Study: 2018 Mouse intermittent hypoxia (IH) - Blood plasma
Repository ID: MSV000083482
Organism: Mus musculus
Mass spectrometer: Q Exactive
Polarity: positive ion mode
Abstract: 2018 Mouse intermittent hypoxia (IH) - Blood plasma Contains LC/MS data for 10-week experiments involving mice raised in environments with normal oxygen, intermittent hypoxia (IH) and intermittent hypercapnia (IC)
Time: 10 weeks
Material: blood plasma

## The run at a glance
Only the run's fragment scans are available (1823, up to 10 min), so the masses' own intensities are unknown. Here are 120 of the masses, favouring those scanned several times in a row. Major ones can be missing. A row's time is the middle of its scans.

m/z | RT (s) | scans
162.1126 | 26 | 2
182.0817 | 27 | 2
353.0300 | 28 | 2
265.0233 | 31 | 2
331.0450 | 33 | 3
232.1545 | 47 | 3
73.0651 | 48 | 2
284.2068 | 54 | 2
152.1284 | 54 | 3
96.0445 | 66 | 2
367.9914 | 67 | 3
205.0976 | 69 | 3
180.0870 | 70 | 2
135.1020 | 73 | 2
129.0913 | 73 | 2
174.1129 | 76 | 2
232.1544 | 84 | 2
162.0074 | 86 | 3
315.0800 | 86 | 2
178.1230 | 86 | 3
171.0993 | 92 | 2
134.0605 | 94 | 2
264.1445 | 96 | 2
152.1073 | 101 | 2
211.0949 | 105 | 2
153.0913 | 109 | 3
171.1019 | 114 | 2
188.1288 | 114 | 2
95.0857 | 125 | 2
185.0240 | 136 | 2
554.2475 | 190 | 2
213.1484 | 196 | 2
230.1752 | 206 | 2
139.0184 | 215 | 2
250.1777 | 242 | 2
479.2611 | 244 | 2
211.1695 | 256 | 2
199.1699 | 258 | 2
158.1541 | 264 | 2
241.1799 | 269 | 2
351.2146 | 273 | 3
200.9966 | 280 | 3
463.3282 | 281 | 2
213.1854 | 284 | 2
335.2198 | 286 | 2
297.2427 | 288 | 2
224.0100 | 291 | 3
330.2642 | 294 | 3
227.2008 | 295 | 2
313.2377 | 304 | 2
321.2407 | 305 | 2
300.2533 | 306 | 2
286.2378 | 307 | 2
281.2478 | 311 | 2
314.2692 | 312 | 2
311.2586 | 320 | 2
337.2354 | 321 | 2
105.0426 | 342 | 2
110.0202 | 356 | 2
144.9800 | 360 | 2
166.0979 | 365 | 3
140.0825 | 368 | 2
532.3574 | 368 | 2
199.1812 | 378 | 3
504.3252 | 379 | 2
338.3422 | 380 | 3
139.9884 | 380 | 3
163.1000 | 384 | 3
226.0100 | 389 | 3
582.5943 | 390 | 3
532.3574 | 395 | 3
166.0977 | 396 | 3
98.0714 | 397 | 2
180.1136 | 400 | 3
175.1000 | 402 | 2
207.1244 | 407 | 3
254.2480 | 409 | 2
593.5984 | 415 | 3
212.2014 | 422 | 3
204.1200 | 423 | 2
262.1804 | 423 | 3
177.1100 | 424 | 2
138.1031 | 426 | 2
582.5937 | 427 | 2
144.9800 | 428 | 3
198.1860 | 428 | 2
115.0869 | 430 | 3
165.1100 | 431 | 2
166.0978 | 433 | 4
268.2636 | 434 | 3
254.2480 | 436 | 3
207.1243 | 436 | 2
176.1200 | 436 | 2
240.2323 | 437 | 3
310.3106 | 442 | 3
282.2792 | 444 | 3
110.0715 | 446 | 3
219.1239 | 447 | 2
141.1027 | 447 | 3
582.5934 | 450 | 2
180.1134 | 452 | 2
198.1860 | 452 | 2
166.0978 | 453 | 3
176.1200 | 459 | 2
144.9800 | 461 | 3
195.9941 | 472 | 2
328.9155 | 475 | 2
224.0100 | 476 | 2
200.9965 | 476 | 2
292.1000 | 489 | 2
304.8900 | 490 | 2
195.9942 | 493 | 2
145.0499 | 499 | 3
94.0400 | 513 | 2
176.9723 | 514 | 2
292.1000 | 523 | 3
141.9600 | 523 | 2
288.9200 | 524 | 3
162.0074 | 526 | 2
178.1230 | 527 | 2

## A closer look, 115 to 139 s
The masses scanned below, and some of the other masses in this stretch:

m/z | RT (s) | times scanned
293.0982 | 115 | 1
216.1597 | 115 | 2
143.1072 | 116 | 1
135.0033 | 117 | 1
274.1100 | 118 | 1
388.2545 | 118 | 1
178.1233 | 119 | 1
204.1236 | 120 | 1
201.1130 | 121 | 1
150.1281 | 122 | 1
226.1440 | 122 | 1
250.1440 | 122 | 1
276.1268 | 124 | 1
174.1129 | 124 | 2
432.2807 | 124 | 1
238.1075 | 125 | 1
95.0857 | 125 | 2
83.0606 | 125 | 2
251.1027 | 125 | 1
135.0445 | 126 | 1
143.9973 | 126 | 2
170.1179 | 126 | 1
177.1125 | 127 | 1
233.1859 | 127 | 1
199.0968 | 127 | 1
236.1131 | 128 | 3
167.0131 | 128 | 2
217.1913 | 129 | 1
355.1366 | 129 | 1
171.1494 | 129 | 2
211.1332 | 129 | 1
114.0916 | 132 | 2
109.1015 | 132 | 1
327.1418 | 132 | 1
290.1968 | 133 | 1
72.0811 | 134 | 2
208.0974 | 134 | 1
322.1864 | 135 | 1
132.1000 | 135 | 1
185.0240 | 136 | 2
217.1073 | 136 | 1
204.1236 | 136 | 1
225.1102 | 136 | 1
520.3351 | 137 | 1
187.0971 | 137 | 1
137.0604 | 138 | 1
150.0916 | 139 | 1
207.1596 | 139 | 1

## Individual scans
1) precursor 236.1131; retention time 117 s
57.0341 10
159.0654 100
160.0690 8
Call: Tentatively triacetin, CC(=O)OCC(COC(C)=O)OC(C)=O (C9H14O6, [M+NH4]+). Confidence 0.56.
Possible structures for C9H14O6 [M+NH4]+ (probability): triacetin, CC(=O)OCC(COC(C)=O)OC(C)=O: 0.56; not listed: 0.44
Peak formulas, by exact mass: 57.0341 = C3H5O+; 159.0654 = C7H11O4+ (loss of C2H7NO2)

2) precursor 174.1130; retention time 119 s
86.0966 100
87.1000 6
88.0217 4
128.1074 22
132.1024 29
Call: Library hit: N-acetyl-l-leucine; C8H15NO3; [M+H]+; CC(=O)NC(CC(C)C)C(=O)O. Isomers are not excluded.
Peak formulas, by exact mass: 86.0966 = C5H12N+ (loss of C3H4O3); 128.1074 = C7H14NO+ (loss of CH2O2); 132.1024 = C6H14NO2+ (loss of C2H2O)

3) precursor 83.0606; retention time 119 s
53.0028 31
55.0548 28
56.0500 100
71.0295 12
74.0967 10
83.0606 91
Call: Ion C4H7N2+, likely [M+H]+ of C4H6N2; structure open. Confidence 0.96.
Possible structures for C4H6N2 [M+H]+ (probability): Fomepizole, Cc1cn[nH]c1: 0.48; 4-methylimidazole, Cc1cnc[nH]1: 0.06; not listed: 0.46
Peak formulas, by exact mass: 56.0500 = C3H6N+ (loss of HCN); 83.0606 = precursor

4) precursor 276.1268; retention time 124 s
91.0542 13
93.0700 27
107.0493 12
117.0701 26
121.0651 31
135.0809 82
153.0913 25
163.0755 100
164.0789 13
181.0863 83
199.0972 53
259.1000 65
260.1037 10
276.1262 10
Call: Ion C12H22NO4S+, likely [M+NH4]+ of C12H18O4S; structure open. Confidence 0.93.
Peak formulas, by exact mass: 91.0542 = C7H7+; 93.0700 = C7H9+; 107.0493 = C7H7O+; 117.0701 = C9H9+; 121.0651 = C8H9O+; 135.0809 = C9H11O+; 153.0913 = C9H13O2+; 163.0755 = C10H11O2+; 181.0863 = C10H13O3+; 199.0972 = C10H15O4+ (loss of C2H7NS); 259.1000 = C12H19O4S+ (loss of NH3); 276.1262 = precursor

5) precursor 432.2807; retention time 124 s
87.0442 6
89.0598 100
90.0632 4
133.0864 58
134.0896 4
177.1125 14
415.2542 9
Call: Likely Nonaethylene glycol, OCCOCCOCCOCCOCCOCCOCCOCCOCCO (C18H38O10, [M+NH4]+). Confidence 0.88.
Possible structures for C18H38O10 [M+NH4]+ (probability): Nonaethylene glycol, OCCOCCOCCOCCOCCOCCOCCOCCOCCO: 0.88; not listed: 0.12
Peak formulas, by exact mass: 87.0442 = C4H7O2+; 89.0598 = C4H9O2+ from *CCOCCO; 133.0864 = C6H13O3+ from *CCOCCOCCO; 177.1125 = C8H17O4+ from *CCOCCOCCOCCO; 415.2542 = C18H39O10+ (loss of NH3)

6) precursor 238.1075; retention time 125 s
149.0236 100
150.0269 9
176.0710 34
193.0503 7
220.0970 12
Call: Ion C12H16NO4+, likely [M+H]+ of C12H15NO4; structure open. Confidence 0.98.
Possible structures for C12H15NO4 [M+H]+ (probability): CN(C)C(=O)c1ccccc1C(=O)OCCO (in silico): 0.20; not listed: 0.80
Peak formulas, by exact mass: 149.0236 = C8H5O3+ (loss of C4H11NO); 176.0710 = C10H10NO2+ (loss of C2H6O2); 193.0503 = C10H9O4+ (loss of C2H7N); 220.0970 = C12H14NO3+ (loss of H2O)

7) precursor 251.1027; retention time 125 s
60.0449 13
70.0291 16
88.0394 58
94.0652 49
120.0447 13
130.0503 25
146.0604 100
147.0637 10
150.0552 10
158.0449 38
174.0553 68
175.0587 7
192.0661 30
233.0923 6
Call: C12H14N2O4, [M+H]+, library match (level 2). SMILES CC(=O)NC(CC(=O)c1ccccc1N)C(=O)O.
Peak formulas, by exact mass: 60.0449 = C2H6NO+; 70.0291 = C3H4NO+; 88.0394 = C3H6NO2+; 94.0652 = C6H8N+ from *c1ccccc1N; 120.0447 = C7H6NO+ from *C(=O)c1ccccc1N; 130.0503 = C5H8NO3+ from *CC(NC(C)=O)C(=O)O; 146.0604 = C9H8NO+; 150.0552 = C8H8NO2+; 158.0449 = C6H8NO4+ from *C(=O)CC(NC(C)=O)C(=O)O; 174.0553 = C10H8NO2+ (loss of C2H7NO2); 192.0661 = C10H10NO3+ from *C(CC(=O)c1ccccc1N)C(=O)O; 233.0923 = C12H13N2O3+ (loss of H2O)

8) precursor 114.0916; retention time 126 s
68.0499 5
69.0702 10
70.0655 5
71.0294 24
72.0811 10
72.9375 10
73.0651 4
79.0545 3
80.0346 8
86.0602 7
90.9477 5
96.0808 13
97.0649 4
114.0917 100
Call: Ion C6H12NO+, likely [M+H]+ of C6H11NO; structure open. Confidence 0.75.
Peak formulas, by exact mass: 68.0499 = C4H6N+ (loss of C2H6O); 69.0702 = C5H9+ (loss of CH3NO); 70.0655 = C4H8N+ (loss of C2H4O); 72.0811 = C4H10N+ (loss of C2H2O); 73.0651 = C4H9O+ (loss of C2H3N); 79.0545 = C6H7+ (loss of H2O + NH3); 86.0602 = C4H8NO+ (loss of C2H4); 96.0808 = C6H10N+ (loss of H2O); 97.0649 = C6H9O+ (loss of NH3); 114.0917 = precursor

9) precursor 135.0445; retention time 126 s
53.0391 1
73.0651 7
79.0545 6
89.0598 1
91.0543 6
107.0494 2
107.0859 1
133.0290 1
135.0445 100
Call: Composition C8H7O2+; not identified further. Confidence 0.95.
Peak formulas, by exact mass: 53.0391 = C4H5+ (loss of C4H2O2); 79.0545 = C6H7+ (loss of C2O2); 91.0543 = C7H7+ (loss of CO2); 107.0494 = C7H7O+ (loss of CO); 135.0445 = precursor

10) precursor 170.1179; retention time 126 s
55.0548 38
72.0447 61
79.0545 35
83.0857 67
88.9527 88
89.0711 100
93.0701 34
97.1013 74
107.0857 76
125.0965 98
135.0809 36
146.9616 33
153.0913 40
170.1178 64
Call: Composition C9H16NO2+; not identified further. Confidence 1.00.
Peak formulas, by exact mass: 55.0548 = C4H7+; 72.0447 = C3H6NO+ (loss of C6H10O); 79.0545 = C6H7+ (loss of C3H9NO2); 83.0857 = C6H11+ (loss of C3H5NO2); 93.0701 = C7H9+ (loss of C2H7NO2); 97.1013 = C7H13+ (loss of C2H3NO2); 107.0857 = C8H11+ (loss of CH5NO2); 125.0965 = C8H13O+ (loss of CH3NO); 135.0809 = C9H11O+ (loss of H2O + NH3); 153.0913 = C9H13O2+ (loss of NH3); 170.1178 = precursor

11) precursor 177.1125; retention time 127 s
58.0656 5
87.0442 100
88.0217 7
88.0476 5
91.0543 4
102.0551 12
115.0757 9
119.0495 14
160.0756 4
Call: Ion C8H17O4+, likely [M+H]+ of C8H16O4; structure open. Confidence 0.92.
Possible structures for C8H16O4 [M+H]+ (probability): 2-(2-ethoxyethoxy)ethyl acetate, CCOCCOCCOC(C)=O: 0.14; not listed: 0.86
Peak formulas, by exact mass: 87.0442 = C4H7O2+ (loss of C4H10O2); 91.0543 = C7H7+; 115.0757 = C6H11O2+ (loss of C2H6O2)

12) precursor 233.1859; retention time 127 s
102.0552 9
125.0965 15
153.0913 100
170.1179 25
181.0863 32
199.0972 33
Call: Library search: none. Formula: undetermined. Low-mass fragments fit 102.0552 C4H8NO2+.

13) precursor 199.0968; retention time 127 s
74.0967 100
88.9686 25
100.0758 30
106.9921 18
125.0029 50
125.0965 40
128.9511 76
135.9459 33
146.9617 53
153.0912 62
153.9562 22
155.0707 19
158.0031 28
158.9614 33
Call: Ion formula probably C10H15O4+. The call may need more than this one scan. Much of the strong signal is not assigned to this ion.

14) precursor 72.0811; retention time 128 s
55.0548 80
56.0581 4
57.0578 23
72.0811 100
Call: Ion formula probably C4H10N+. Confidence 0.87.
Peak formulas, by exact mass: 55.0548 = C4H7+ (loss of NH3); 72.0811 = precursor

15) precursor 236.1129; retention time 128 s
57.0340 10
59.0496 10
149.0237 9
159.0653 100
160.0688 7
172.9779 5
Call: Ion C9H18NO6+, likely [M+NH4]+ of C9H14O6; structure open. Confidence 0.97.
Possible structures for C9H14O6 [M+NH4]+ (probability): 1,1-diacetyloxypropan-2-yl acetate, CC(=O)OC(C)C(OC(C)=O)OC(C)=O: 0.24; triacetin, CC(=O)OCC(COC(C)=O)OC(C)=O: 0.21; 3,3-diacetyloxypropyl acetate, CC(=O)OCCC(OC(C)=O)OC(C)=O: 0.05; not listed: 0.50
Peak formulas, by exact mass: 57.0340 = C3H5O+; 59.0496 = C3H7O+; 159.0653 = C7H11O4+ (loss of C2H7NO2)

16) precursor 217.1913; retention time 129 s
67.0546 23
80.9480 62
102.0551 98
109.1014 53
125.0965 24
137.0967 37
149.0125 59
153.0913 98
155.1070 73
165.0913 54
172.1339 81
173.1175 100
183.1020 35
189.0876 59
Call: The ion at 109.1014 would be the monomer if this is a proton-bound dimer. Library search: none. Formula: undetermined. Neutral losses: C2H7N to 172.1339. Low-mass fragments fit 172.1339 C9H18NO2+, 109.1014 C8H13+, 102.0551 C4H8NO2+, 67.0546 C5H7+.

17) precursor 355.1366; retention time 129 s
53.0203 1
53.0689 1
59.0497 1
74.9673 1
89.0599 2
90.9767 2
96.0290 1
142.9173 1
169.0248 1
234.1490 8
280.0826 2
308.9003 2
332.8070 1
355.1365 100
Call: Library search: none. Formula: undetermined. Low-mass fragments fit 169.0248 C6H5N2O4+, 89.0599 C4H9O2+, 59.0497 C3H7O+. Possible markers: 89.0599 (polyethylene glycol unit).

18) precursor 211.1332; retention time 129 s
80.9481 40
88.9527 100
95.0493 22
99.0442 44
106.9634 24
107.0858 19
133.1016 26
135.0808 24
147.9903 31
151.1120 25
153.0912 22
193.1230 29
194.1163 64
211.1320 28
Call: Composition C12H19O3+; not identified further. Confidence 0.98.
Peak formulas, by exact mass: 95.0493 = C6H7O+; 99.0442 = C5H7O2+; 107.0858 = C8H11+; 133.1016 = C10H13+ (loss of C2H6O3); 135.0808 = C9H11O+ (loss of C3H8O2); 151.1120 = C10H15O+ (loss of C2H4O2); 153.0912 = C9H13O2+ (loss of C3H6O); 193.1230 = C12H17O2+ (loss of H2O); 211.1320 = precursor

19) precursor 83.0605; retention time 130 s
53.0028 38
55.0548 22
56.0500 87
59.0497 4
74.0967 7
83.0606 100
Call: Ion C4H7N2+, likely [M+H]+ of C4H6N2; structure open. Confidence 0.89.
Possible structures for C4H6N2 [M+H]+ (probability): Fomepizole, Cc1cn[nH]c1: 0.42; 4-methylimidazole, Cc1cnc[nH]1: 0.08; not listed: 0.50
Peak formulas, by exact mass: 56.0500 = C3H6N+ (loss of HCN); 83.0606 = precursor

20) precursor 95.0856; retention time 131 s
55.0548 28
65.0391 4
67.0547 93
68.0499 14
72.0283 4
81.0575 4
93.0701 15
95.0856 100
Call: Composition C7H11+; not identified further. Confidence 1.00.
Possible structures for C7H12O [M+H-H2O]+ (probability): 2E,4Z-Heptadien-1-ol, CCC=CC=CCO: 0.13; not listed: 0.87
Peak formulas, by exact mass: 55.0548 = C4H7+ (loss of C3H4); 65.0391 = C5H5+ (loss of C2H6); 67.0547 = C5H7+ (loss of C2H4); 95.0856 = precursor

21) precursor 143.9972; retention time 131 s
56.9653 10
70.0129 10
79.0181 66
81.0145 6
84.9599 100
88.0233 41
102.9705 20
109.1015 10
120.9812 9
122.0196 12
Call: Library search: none. Formula: undetermined. Low-mass fragments fit 79.0181 C5H3O+.

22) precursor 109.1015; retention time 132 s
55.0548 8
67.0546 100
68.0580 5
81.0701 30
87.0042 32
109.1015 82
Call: Composition C8H13+; not identified further. Confidence 1.00.
Peak formulas, by exact mass: 55.0548 = C4H7+ (loss of C4H6); 67.0546 = C5H7+ (loss of C3H6); 81.0701 = C6H9+ (loss of C2H4); 109.1015 = precursor

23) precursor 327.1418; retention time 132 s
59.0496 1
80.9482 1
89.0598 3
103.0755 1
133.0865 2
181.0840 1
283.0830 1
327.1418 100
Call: Ion C14H24NaO7+, likely [M+Na]+ of C14H24O7; structure open. Another ion of the same compound would help confirm this. Confidence 0.92.
Peak formulas, by exact mass: 59.0496 = C3H7O+; 89.0598 = C4H9O2+; 103.0755 = C5H11O2+; 133.0865 = C6H13O3+; 181.0840 = C8H14NaO3+; 327.1418 = precursor

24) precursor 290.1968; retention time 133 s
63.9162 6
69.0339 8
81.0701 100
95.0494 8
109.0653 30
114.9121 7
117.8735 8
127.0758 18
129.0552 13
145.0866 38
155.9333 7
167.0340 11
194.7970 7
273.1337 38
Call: Ion C14H28NO5+, likely [M+NH4]+ of C14H24O5; structure open. Confidence 0.94.
Peak formulas, by exact mass: 69.0339 = C4H5O+; 81.0701 = C6H9+; 95.0494 = C6H7O+; 109.0653 = C7H9O+; 127.0758 = C7H11O2+; 129.0552 = C6H9O3+; 145.0866 = C7H13O3+

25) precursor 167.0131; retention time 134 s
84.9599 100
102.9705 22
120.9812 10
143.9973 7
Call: Reads as inorganic or metal-containing ion. Confidence 0.80.

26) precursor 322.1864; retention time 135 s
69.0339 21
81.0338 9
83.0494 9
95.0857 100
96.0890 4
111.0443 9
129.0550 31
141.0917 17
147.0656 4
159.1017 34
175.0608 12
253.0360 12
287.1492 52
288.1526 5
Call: Appears at about the same time as scan 23, and the two masses fit one molecule, C14H24O7, as [M+Na]+ there and [M+NH4]+ here. So this ion is probably C14H28NO7+.
Peak formulas, by exact mass: 69.0339 = C4H5O+; 81.0338 = C5H5O+; 83.0494 = C5H7O+; 95.0857 = C7H11+; 111.0443 = C6H7O2+; 129.0550 = C6H9O3+; 141.0917 = C8H13O2+; 147.0656 = C6H11O4+; 159.1017 = C8H15O3+; 175.0608 = C7H11O5+; 287.1492 = C14H23O6+ (loss of H2O + NH3)

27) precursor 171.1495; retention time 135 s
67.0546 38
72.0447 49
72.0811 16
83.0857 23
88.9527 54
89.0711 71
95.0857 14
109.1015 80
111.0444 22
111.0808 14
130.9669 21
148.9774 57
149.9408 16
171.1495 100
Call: Composition C9H19N2O+; not identified further. Confidence 0.96.
Possible structures for C9H18N2O [M+H]+ (probability): 3-Cyclohexyl-1,1-dimethylurea, CN(C)C(=O)NC1CCCCC1: 0.36; not listed: 0.64
Peak formulas, by exact mass: 67.0546 = C5H7+; 72.0447 = C3H6NO+ (loss of C6H13N); 72.0811 = C4H10N+ (loss of C5H9NO); 83.0857 = C6H11+ (loss of C3H8N2O); 89.0711 = C3H9N2O+ (loss of C6H10); 95.0857 = C7H11+ (loss of C2H8N2O); 109.1015 = C8H13+ (loss of CH6N2O); 111.0808 = C7H11O+ (loss of C2H8N2); 171.1495 = precursor

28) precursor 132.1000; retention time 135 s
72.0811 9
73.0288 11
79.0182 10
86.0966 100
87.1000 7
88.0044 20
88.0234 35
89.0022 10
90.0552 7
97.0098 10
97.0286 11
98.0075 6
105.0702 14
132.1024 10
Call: Composition C6H14NO2+; not identified further. Confidence 0.92.
Peak formulas, by exact mass: 72.0811 = C4H10N+ (loss of C2H4O2); 73.0288 = C3H5O2+ (loss of C3H9N); 86.0966 = C5H12N+ (loss of CH2O2); 90.0552 = C3H8NO2+ (loss of C3H6); 132.1024 = precursor

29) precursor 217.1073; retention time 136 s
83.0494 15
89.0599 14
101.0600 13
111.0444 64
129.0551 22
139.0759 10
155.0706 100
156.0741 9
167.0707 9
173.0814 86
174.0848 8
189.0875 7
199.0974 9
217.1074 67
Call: Composition C10H17O5+; not identified further. Confidence 0.99.
Peak formulas, by exact mass: 83.0494 = C5H7O+; 89.0599 = C4H9O2+; 101.0600 = C5H9O2+; 111.0444 = C6H7O2+; 129.0551 = C6H9O3+ (loss of C4H8O2); 139.0759 = C8H11O2+ (loss of C2H6O3); 155.0706 = C8H11O3+ (loss of C2H6O2); 167.0707 = C9H11O3+; 173.0814 = C8H13O4+ (loss of C2H4O); 199.0974 = C10H15O4+ (loss of H2O); 217.1074 = precursor

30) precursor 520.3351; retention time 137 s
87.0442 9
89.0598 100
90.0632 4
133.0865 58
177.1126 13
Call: Neutral formula C22H46O12 ([M+NH4]+); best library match undecaethylene glycol, SMILES OCCOCCOCCOCCOCCOCCOCCOCCOCCOCCOCCO.
Peak formulas, by exact mass: 87.0442 = C4H7O2+; 89.0598 = C4H9O2+ from *CCOCCO; 133.0865 = C6H13O3+ from *CCOCCOCCO; 177.1126 = C8H17O4+ from *CCOCCOCCOCCO

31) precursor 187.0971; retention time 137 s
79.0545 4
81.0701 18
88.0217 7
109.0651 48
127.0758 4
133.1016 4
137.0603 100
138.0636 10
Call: Ion C9H15O4+, likely [M+H]+ of C9H14O4; structure open. Confidence 0.94.
Peak formulas, by exact mass: 79.0545 = C6H7+; 81.0701 = C6H9+; 109.0651 = C7H9O+ (loss of C2H6O3); 127.0758 = C7H11O2+ (loss of C2H4O2); 137.0603 = C8H9O2+

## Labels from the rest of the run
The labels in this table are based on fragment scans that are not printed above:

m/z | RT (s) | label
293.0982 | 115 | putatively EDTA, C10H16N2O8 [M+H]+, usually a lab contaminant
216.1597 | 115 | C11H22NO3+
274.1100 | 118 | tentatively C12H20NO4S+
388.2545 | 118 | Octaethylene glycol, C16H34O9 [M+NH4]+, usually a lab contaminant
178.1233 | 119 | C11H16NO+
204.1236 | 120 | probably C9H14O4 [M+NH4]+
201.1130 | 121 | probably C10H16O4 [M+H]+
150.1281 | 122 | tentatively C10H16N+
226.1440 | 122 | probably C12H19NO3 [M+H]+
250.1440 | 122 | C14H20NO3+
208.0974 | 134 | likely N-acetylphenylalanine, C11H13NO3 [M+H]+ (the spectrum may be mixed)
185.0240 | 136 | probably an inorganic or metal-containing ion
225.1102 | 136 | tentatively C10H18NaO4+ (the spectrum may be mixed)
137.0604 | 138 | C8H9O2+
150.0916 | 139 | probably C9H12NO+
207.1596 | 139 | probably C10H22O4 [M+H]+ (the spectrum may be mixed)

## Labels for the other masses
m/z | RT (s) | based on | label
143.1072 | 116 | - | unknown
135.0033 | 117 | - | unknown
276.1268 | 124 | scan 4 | probably C12H18O4S [M+NH4]+
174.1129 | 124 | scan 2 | putatively N-acetyl-l-leucine or an isomer, C8H15NO3 [M+H]+
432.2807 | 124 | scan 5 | likely Nonaethylene glycol, C18H38O10 [M+NH4]+, usually a lab contaminant
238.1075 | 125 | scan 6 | probably C12H15NO4 [M+H]+
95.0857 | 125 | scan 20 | C7H11+
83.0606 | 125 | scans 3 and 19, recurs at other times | probably C4H6N2 [M+H]+ (perhaps background, or a peak's tail)
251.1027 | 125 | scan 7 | putatively CC(=O)NC(CC(=O)c1ccccc1N)C(=O)O, C12H14N2O4 [M+H]+
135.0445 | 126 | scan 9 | C8H7O2+
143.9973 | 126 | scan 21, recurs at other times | unknown (perhaps background, or a peak's tail)
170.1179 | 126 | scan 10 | C9H16NO2+
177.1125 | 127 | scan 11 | probably C8H16O4 [M+H]+
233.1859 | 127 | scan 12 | unknown
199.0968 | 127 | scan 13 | tentatively C10H15O4+ (the spectrum may be mixed)
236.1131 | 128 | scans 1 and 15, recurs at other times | tentatively triacetin, C9H14O6 [M+NH4]+ (perhaps background, or a peak's tail)
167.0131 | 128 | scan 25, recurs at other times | probably an inorganic or metal-containing ion (perhaps background, or a peak's tail)
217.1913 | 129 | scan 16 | unknown
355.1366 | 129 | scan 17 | unknown
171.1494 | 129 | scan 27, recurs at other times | C9H19N2O+ (perhaps background, or a peak's tail)
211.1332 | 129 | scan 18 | C12H19O3+
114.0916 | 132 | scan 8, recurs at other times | probably C6H11NO [M+H]+ (perhaps background, or a peak's tail)
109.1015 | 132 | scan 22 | C8H13+
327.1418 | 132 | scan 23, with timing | probably [M+Na]+ of the molecule that gives 322.1864 (C14H24O7)
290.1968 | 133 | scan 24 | probably C14H24O5 [M+NH4]+
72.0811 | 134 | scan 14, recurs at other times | tentatively C4H10N+ (perhaps background, or a peak's tail)
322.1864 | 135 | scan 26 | probably C14H24O7 [M+NH4]+
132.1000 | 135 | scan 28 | C6H14NO2+
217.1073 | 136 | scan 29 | C10H17O5+
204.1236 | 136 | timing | probably [M+NH4]+ of the molecule that gives 187.0971 (C9H14O4)
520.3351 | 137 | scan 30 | putatively undecaethylene glycol, C22H46O12 [M+NH4]+, usually a lab contaminant
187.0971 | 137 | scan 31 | probably C9H14O4 [M+H]+

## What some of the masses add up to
- At 135 s, 2 masses probably come from one molecule, C14H24O7: 322.1864 [M+NH4]+ and 327.1418 [M+Na]+.
- At 137 s, 2 masses probably come from one molecule, C9H14O4: 187.0971 [M+H]+ and 204.1236 [M+NH4]+.